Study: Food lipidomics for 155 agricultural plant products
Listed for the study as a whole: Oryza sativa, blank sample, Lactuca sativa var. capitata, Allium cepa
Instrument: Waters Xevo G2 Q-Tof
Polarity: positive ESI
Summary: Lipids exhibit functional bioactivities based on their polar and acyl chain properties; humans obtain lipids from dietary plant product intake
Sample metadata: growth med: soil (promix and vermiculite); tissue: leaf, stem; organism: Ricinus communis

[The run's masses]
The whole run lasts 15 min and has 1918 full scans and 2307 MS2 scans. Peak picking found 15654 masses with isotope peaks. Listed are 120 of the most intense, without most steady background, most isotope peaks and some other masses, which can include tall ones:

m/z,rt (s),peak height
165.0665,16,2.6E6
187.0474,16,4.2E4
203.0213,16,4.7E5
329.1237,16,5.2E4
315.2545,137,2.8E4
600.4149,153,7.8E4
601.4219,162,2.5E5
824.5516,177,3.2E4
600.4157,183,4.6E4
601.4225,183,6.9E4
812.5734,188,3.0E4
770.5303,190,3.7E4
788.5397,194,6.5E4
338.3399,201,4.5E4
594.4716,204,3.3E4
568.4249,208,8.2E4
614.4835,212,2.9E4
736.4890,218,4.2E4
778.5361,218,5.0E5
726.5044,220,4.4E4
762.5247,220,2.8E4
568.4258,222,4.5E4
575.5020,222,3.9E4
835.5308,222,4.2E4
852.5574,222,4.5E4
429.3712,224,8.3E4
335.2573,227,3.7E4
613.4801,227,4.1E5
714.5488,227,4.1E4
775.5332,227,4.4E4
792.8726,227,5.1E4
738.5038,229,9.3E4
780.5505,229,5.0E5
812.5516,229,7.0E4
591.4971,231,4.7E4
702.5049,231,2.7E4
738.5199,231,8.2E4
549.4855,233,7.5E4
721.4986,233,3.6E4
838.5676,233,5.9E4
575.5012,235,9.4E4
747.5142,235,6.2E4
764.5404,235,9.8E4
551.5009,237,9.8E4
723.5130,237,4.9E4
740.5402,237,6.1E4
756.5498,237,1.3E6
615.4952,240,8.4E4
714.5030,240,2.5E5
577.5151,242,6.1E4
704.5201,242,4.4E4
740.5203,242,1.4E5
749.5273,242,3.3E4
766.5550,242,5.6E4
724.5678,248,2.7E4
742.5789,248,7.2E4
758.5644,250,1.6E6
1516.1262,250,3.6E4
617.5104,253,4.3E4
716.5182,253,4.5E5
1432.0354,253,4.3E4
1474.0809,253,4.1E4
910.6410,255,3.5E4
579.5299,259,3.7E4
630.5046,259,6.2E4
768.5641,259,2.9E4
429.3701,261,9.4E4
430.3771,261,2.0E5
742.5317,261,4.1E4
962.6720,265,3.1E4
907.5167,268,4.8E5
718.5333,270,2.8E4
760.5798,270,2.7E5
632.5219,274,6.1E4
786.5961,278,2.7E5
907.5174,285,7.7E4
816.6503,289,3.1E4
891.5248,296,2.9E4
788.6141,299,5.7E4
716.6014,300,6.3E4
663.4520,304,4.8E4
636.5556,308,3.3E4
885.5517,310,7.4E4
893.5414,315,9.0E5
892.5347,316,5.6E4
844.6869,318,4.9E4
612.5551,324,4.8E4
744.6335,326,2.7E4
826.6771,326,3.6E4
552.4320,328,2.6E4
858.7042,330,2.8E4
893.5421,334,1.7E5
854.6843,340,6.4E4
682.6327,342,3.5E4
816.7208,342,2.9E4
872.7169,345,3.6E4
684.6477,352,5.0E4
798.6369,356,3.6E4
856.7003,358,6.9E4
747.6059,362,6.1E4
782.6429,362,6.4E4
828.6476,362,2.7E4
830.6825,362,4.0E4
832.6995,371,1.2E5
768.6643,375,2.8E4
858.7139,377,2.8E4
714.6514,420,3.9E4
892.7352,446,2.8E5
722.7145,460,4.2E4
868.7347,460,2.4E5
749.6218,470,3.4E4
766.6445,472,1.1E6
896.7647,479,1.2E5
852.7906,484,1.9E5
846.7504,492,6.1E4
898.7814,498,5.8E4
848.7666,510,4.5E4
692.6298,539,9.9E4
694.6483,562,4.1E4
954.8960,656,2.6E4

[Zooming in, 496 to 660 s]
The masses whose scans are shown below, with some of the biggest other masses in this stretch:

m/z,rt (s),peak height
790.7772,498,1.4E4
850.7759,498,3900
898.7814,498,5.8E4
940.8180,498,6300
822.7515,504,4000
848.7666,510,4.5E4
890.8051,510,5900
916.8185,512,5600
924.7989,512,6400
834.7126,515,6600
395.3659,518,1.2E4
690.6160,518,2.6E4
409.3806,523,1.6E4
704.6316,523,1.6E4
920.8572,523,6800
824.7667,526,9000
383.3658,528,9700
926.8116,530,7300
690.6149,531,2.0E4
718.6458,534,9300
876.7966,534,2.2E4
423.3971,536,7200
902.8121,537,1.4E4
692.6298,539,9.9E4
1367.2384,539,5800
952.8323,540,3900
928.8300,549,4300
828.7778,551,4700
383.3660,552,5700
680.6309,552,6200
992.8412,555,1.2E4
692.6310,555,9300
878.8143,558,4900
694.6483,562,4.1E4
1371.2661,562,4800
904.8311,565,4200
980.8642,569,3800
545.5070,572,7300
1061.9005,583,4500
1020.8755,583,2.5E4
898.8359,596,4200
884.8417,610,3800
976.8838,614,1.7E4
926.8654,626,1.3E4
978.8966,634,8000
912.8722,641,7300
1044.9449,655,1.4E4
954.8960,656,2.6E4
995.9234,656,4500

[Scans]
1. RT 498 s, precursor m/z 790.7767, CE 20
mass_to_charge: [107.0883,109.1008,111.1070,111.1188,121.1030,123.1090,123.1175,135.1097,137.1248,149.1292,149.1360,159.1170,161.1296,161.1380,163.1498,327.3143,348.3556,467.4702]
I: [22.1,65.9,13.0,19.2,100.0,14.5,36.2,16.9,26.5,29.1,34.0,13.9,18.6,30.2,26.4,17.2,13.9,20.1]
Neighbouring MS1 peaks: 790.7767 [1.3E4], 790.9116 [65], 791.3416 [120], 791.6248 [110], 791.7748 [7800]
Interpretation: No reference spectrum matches. Formula: undetermined. Low-mass fragments fit 159.1170 C12H15+, 123.1175 C9H15+, 109.1008 C8H13+.

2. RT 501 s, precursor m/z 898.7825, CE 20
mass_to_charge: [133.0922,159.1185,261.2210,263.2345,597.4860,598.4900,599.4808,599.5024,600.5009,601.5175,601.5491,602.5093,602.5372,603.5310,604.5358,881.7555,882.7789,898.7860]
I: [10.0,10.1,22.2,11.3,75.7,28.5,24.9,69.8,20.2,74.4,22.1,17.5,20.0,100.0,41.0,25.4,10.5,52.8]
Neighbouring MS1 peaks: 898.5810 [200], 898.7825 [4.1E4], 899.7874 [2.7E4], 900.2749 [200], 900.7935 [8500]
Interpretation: Composition C57H104NO6+; not identified further. Likely class: Glycerolipids.
Fragment ions:
  261.2210 C18H29O+
  597.4860 C39H65O4+
  599.5024 C39H67O4+
  600.5009 C38H66NO4+
  601.5175 C39H69O4+
  602.5372 C35H72NO6+
  603.5310 C39H71O4+
  881.7555 C57H101O6+ (loss of NH3)
  898.7860 C57H104NO6+ (precursor)

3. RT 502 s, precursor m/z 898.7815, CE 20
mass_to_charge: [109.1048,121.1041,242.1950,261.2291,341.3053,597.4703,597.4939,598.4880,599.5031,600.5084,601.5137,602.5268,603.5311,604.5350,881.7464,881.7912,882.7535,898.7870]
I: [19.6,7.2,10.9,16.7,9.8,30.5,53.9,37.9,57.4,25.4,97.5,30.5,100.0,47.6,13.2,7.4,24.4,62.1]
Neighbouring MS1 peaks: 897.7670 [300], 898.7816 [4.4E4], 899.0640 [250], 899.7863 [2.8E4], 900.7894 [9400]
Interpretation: Composition C57H104NO6+; not identified further. Likely class: Glycerolipids.
Fragment ions:
  341.3053 C21H41O3+
  599.5031 C39H67O4+
  602.5268 C39H70O4+•
  603.5311 C39H71O4+
  882.7535 C56H100NO6+ (loss of CH4)
  898.7870 C57H104NO6+ (precursor)

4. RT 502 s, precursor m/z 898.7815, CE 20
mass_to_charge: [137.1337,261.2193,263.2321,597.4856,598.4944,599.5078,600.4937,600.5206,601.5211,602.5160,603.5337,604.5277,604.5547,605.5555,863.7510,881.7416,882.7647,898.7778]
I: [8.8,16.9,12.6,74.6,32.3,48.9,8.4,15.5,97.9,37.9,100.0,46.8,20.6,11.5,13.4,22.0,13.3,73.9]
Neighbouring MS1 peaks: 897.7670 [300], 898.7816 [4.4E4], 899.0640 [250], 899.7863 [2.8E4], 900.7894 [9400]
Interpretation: Formula only (level 4): ion C57H104NO6+; adduct uncertain.
Fragment ions:
  597.4856 C39H65O4+
  598.4944 C39H66O4+•
  600.5206 C35H70NO6+
  601.5211 C39H69O4+
  602.5160 C38H68NO4+
  603.5337 C39H71O4+
  604.5277 C38H70NO4+
  604.5547 C35H74NO6+
  605.5555 C42H71NO+•
  863.7510 C57H99O5+ (loss of H2O + NH3)
  882.7647 C57H102O6+•
  898.7778 C57H104NO6+ (precursor)

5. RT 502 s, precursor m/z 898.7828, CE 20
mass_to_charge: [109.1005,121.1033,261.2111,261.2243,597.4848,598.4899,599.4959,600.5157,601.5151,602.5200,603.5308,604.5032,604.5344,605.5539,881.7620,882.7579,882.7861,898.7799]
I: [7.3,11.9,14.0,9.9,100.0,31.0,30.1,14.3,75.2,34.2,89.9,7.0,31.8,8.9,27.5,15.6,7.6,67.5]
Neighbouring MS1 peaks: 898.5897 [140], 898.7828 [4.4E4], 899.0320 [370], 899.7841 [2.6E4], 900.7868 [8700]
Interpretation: [M+NH4]+ of TG 54:5, C57H100O6 (rule-based lipid annotation).
Fragment ions:
  109.1005 C8H13+
  597.4848 C39H65O4+
  600.5157 C35H70NO6+
  601.5151 C39H69O4+
  603.5308 C39H71O4+
  881.7620 C57H101O6+ (loss of NH3)
  882.7579 C56H100NO6+ (loss of CH4)
  898.7799 C57H104NO6+ (precursor)

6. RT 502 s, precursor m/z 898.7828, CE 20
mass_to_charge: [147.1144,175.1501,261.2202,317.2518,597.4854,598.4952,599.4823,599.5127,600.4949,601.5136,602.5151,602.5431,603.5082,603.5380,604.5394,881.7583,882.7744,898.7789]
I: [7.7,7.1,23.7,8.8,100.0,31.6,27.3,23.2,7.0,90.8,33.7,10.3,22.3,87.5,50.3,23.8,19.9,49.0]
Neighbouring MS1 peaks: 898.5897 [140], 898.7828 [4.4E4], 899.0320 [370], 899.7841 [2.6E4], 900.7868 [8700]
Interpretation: Composition C57H104NO6+; not identified further.
Fragment ions:
  261.2202 C18H29O+
  597.4854 C39H65O4+
  598.4952 C39H66O4+•
  600.4949 C38H66NO4+
  603.5380 C39H71O4+
  604.5394 C39H72O4+•
  881.7583 C57H101O6+ (loss of NH3)
  898.7789 C57H104NO6+ (precursor)

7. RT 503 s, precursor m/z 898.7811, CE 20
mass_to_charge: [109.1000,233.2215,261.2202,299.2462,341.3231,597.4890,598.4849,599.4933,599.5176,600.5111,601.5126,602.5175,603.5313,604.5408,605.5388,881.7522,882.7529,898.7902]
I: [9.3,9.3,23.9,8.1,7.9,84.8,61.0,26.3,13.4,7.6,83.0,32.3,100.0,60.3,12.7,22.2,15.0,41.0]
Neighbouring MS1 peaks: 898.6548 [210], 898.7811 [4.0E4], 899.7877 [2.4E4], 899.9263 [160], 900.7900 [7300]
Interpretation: Composition C57H104NO6+; not identified further.
Fragment ions:
  261.2202 C18H29O+
  597.4890 C39H65O4+
  598.4849 C38H64NO4+
  603.5313 C39H71O4+
  604.5408 C39H72O4+•
  605.5388 C38H71NO4+•
  882.7529 C56H100NO6+ (loss of CH4)
  898.7902 C57H104NO6+ (precursor)

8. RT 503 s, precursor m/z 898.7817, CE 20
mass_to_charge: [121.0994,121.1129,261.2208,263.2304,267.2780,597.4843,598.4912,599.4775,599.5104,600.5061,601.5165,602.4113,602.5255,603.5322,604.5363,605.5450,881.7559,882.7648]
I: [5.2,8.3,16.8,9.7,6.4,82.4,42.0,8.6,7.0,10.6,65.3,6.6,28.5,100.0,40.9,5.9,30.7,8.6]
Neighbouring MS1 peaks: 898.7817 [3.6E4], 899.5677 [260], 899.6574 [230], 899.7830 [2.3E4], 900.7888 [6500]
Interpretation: Lipid: TG 54:5 (C57H100O6, [M+NH4]+).
Fragment ions:
  261.2208 C18H29O+
  597.4843 C39H65O4+
  601.5165 C39H69O4+
  602.5255 C39H70O4+•
  603.5322 C39H71O4+
  881.7559 C57H101O6+ (loss of NH3)

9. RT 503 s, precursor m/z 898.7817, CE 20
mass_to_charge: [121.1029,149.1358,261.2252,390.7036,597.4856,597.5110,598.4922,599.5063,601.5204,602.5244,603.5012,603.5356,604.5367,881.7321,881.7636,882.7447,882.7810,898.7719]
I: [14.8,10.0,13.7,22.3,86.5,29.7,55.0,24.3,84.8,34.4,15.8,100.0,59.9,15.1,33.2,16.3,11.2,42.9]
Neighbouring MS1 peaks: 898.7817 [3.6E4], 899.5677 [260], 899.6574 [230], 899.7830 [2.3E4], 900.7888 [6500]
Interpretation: Lipid: TG 54:5 (C57H100O6, [M+NH4]+).
Fragment ions:
  597.4856 C39H65O4+
  597.5110 C36H69O6+
  598.4922 C39H66O4+•
  599.5063 C39H67O4+
  601.5204 C39H69O4+
  603.5012 C38H67O5+
  603.5356 C39H71O4+
  881.7636 C57H101O6+ (loss of NH3)

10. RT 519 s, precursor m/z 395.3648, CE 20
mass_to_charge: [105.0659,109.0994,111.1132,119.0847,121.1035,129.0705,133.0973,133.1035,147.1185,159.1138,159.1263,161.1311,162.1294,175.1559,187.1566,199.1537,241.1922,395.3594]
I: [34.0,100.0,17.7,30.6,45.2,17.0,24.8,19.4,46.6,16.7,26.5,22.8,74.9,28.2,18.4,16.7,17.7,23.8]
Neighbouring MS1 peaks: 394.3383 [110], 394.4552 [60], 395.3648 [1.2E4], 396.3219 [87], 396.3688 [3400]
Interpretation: Tentative composition C29H47+. Possibly formed in the source. Much of the strong signal is not assigned to this ion.

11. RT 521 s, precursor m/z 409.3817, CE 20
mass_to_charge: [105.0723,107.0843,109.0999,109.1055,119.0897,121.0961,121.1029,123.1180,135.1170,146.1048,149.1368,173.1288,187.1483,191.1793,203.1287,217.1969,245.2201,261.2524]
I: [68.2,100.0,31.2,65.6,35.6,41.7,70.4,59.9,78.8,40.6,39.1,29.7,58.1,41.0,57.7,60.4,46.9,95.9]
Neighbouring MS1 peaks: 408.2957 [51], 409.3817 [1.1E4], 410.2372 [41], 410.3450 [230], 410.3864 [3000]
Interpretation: Tentative composition C30H49+. This scan alone may not settle the call. Much of the strong signal is not assigned to this ion.

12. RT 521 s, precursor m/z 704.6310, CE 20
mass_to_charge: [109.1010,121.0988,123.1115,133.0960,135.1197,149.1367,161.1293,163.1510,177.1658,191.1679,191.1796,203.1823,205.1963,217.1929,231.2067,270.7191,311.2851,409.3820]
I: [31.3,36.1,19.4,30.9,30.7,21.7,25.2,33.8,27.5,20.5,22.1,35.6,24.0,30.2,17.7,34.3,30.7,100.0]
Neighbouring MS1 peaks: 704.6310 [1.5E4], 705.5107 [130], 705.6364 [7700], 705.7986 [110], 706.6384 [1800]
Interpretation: Composition C48H82NO2+; not identified further. Much of the strong signal is not assigned to this ion.

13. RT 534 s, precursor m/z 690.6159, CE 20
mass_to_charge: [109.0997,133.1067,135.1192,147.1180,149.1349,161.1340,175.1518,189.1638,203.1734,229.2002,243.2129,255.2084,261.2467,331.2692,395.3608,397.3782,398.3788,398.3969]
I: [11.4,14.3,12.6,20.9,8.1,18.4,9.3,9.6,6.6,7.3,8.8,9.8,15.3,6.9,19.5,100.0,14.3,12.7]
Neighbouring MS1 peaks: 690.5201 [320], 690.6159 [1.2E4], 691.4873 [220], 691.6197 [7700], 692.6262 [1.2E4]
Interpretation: Composition C47H80NO2+; not identified further. This scan alone may not settle the call. Much of the strong signal is not assigned to this ion.

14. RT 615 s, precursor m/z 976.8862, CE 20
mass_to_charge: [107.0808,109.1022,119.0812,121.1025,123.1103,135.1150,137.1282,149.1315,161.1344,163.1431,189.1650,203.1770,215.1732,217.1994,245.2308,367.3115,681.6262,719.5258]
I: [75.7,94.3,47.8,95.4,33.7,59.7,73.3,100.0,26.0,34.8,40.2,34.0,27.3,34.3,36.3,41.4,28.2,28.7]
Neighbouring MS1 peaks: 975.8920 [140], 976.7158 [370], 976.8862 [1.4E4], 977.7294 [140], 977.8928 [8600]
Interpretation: Tentative composition C61H118NO7+. Much of the strong signal is not assigned to this ion.

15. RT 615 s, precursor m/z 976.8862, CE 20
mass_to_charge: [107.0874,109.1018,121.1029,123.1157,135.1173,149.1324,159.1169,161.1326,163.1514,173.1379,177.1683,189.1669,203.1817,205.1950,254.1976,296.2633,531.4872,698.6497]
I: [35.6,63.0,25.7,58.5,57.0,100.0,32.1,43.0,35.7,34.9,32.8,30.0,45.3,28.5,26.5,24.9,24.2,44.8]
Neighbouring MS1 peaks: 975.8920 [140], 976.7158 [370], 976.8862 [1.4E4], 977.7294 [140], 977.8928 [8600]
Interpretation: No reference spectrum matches. Formula: undetermined. Low-mass fragments fit 161.1326 C12H17+, 159.1169 C12H15+, 149.1324 C11H17+, 135.1173 C10H15+, 109.1018 C8H13+.

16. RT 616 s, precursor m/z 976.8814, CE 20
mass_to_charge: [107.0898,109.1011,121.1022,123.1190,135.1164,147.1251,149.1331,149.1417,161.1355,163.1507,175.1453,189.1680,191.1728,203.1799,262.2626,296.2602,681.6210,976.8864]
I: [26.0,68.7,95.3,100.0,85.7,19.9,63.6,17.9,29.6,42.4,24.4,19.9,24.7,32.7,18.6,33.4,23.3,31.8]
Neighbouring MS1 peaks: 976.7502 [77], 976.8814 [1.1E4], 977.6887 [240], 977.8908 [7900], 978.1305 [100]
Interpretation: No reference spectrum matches. Formula: undetermined. Low-mass fragments fit 149.1331 C11H17+, 147.1251 C5H15N4O+, 135.1164 C10H15+, 109.1011 C8H13+.

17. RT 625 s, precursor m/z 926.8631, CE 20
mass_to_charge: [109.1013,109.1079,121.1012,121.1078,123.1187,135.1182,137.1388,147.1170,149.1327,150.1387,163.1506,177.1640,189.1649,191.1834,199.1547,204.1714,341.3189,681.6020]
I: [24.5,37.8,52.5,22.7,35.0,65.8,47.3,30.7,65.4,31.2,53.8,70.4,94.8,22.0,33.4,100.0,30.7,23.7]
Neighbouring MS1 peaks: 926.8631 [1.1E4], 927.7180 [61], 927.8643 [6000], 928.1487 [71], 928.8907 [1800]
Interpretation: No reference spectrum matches. Formula: undetermined. Low-mass fragments fit 149.1327 C11H17+, 147.1170 C11H15+, 109.1013 C8H13+.

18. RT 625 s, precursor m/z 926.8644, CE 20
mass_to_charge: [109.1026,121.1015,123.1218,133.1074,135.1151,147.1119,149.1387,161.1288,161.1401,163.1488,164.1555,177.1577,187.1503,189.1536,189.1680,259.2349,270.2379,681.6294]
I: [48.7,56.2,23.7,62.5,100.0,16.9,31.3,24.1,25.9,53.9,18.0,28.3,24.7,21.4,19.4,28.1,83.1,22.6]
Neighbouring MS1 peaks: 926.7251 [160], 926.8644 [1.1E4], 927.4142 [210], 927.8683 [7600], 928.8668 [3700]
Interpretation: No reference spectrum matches. Formula: undetermined. Low-mass fragments fit 163.1488 C12H19+, 161.1401 C6H17N4O+, 149.1387 C5H17N4O+, 147.1119 C6H15N2O2+.

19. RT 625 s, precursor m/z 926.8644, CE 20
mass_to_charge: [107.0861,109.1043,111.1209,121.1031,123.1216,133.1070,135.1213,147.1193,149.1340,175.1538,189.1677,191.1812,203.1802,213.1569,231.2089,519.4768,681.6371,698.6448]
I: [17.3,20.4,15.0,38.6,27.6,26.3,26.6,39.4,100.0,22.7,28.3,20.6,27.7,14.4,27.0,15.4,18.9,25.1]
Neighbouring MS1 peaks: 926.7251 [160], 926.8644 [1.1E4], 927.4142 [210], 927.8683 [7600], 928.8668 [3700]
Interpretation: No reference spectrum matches. Formula: undetermined. Low-mass fragments fit 107.0861 C8H11+.

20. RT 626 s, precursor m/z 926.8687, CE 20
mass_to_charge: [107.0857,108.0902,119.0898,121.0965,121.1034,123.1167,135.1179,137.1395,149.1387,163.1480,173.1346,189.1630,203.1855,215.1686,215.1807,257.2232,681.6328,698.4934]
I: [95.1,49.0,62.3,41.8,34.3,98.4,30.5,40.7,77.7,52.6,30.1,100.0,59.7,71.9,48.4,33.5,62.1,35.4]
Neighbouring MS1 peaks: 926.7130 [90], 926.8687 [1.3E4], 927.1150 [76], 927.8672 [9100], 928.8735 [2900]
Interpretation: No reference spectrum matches. Formula: undetermined. Low-mass fragments fit 163.1480 C12H19+, 149.1387 C5H17N4O+, 135.1179 C10H15+, 123.1167 C9H15+, 107.0857 C8H11+.

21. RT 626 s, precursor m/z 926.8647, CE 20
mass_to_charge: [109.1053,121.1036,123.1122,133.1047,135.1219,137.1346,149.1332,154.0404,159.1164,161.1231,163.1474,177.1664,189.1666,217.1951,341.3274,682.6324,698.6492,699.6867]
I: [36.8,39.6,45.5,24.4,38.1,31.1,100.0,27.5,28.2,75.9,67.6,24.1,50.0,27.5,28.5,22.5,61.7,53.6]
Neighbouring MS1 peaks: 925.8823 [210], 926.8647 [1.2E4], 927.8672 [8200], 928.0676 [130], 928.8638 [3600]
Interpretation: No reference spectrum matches. Formula: undetermined. Low-mass fragments fit 163.1474 C12H19+, 159.1164 C12H15+, 149.1332 C11H17+.

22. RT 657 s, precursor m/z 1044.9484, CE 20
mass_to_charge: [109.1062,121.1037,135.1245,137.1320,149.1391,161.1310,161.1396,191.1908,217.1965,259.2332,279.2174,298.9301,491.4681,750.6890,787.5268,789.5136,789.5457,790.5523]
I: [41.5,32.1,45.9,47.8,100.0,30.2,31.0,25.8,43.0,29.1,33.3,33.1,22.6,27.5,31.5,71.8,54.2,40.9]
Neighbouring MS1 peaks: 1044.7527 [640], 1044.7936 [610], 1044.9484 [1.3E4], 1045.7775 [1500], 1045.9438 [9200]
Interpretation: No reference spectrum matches. Formula: undetermined. Low-mass fragments fit 161.1396 C6H17N4O+, 149.1391 C5H17N4O+, 137.1320 C10H17+.

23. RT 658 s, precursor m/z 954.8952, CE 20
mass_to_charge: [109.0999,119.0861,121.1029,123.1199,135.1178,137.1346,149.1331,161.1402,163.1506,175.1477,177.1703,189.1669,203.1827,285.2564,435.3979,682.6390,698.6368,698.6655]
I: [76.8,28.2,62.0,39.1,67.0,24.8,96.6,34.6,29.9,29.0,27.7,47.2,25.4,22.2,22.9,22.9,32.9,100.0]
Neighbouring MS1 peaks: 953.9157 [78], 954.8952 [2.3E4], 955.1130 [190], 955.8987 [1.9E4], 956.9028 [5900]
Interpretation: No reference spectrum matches. Formula: undetermined. Low-mass fragments fit 161.1402 C6H17N4O+, 149.1331 C11H17+, 135.1178 C10H15+, 119.0861 C9H11+.

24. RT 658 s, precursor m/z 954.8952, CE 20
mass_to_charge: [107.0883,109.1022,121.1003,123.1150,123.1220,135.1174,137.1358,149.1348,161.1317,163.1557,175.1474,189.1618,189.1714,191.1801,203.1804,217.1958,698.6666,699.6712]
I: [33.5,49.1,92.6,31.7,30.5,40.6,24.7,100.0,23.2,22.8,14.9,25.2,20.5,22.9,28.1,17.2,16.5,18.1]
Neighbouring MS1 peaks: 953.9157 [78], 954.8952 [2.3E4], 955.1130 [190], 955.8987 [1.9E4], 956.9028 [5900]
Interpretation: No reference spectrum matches. Formula: undetermined. Low-mass fragments fit 163.1557 C6H19N4O+, 135.1174 C10H15+, 109.1022 C8H13+.

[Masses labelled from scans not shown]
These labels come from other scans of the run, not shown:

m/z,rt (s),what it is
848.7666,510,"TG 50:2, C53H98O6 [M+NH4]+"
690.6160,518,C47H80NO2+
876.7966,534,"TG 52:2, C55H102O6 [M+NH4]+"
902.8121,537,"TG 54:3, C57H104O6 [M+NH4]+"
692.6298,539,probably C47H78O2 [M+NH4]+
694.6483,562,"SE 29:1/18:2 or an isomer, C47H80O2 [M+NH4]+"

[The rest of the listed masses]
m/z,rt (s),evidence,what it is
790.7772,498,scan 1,no label
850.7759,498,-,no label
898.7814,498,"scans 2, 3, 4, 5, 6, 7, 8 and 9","TG 54:5, C57H100O6 [M+NH4]+"
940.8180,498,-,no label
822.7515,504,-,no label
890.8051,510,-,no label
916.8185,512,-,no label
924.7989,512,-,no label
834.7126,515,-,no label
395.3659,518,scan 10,tentatively C29H47+ (the spectrum may be mixed)
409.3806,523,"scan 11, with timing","C30H49+, probably an in-source fragment of the molecule that gives 704.6316 (C48H82NO2+)"
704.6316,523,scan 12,probably C48H82NO2+ (the spectrum may be mixed)
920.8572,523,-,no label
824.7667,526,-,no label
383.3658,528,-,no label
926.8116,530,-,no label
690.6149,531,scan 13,probably C47H80NO2+ (the spectrum may be mixed)
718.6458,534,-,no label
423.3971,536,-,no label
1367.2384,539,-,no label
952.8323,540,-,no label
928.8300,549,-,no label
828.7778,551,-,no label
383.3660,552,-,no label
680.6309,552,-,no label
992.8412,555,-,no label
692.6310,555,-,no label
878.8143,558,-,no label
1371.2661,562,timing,probably [2M+NH4]+ of the molecule that gives 694.6483 (SE 29:1/18:2 or an isomer)
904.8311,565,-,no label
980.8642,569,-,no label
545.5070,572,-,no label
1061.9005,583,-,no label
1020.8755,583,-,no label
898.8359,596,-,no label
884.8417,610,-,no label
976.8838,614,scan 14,tentatively C61H118NO7+ (the spectrum may be mixed)
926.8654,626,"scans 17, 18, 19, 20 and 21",no label
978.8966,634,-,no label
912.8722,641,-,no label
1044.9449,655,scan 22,no label
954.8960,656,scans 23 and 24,no label
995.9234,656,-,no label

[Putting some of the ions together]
- At 562 s, 2 masses probably come from one molecule, SE 29:1/18:2 or an isomer (C47H80O2): 694.6483 [M+NH4]+ and 1371.2661 [2M+NH4]+.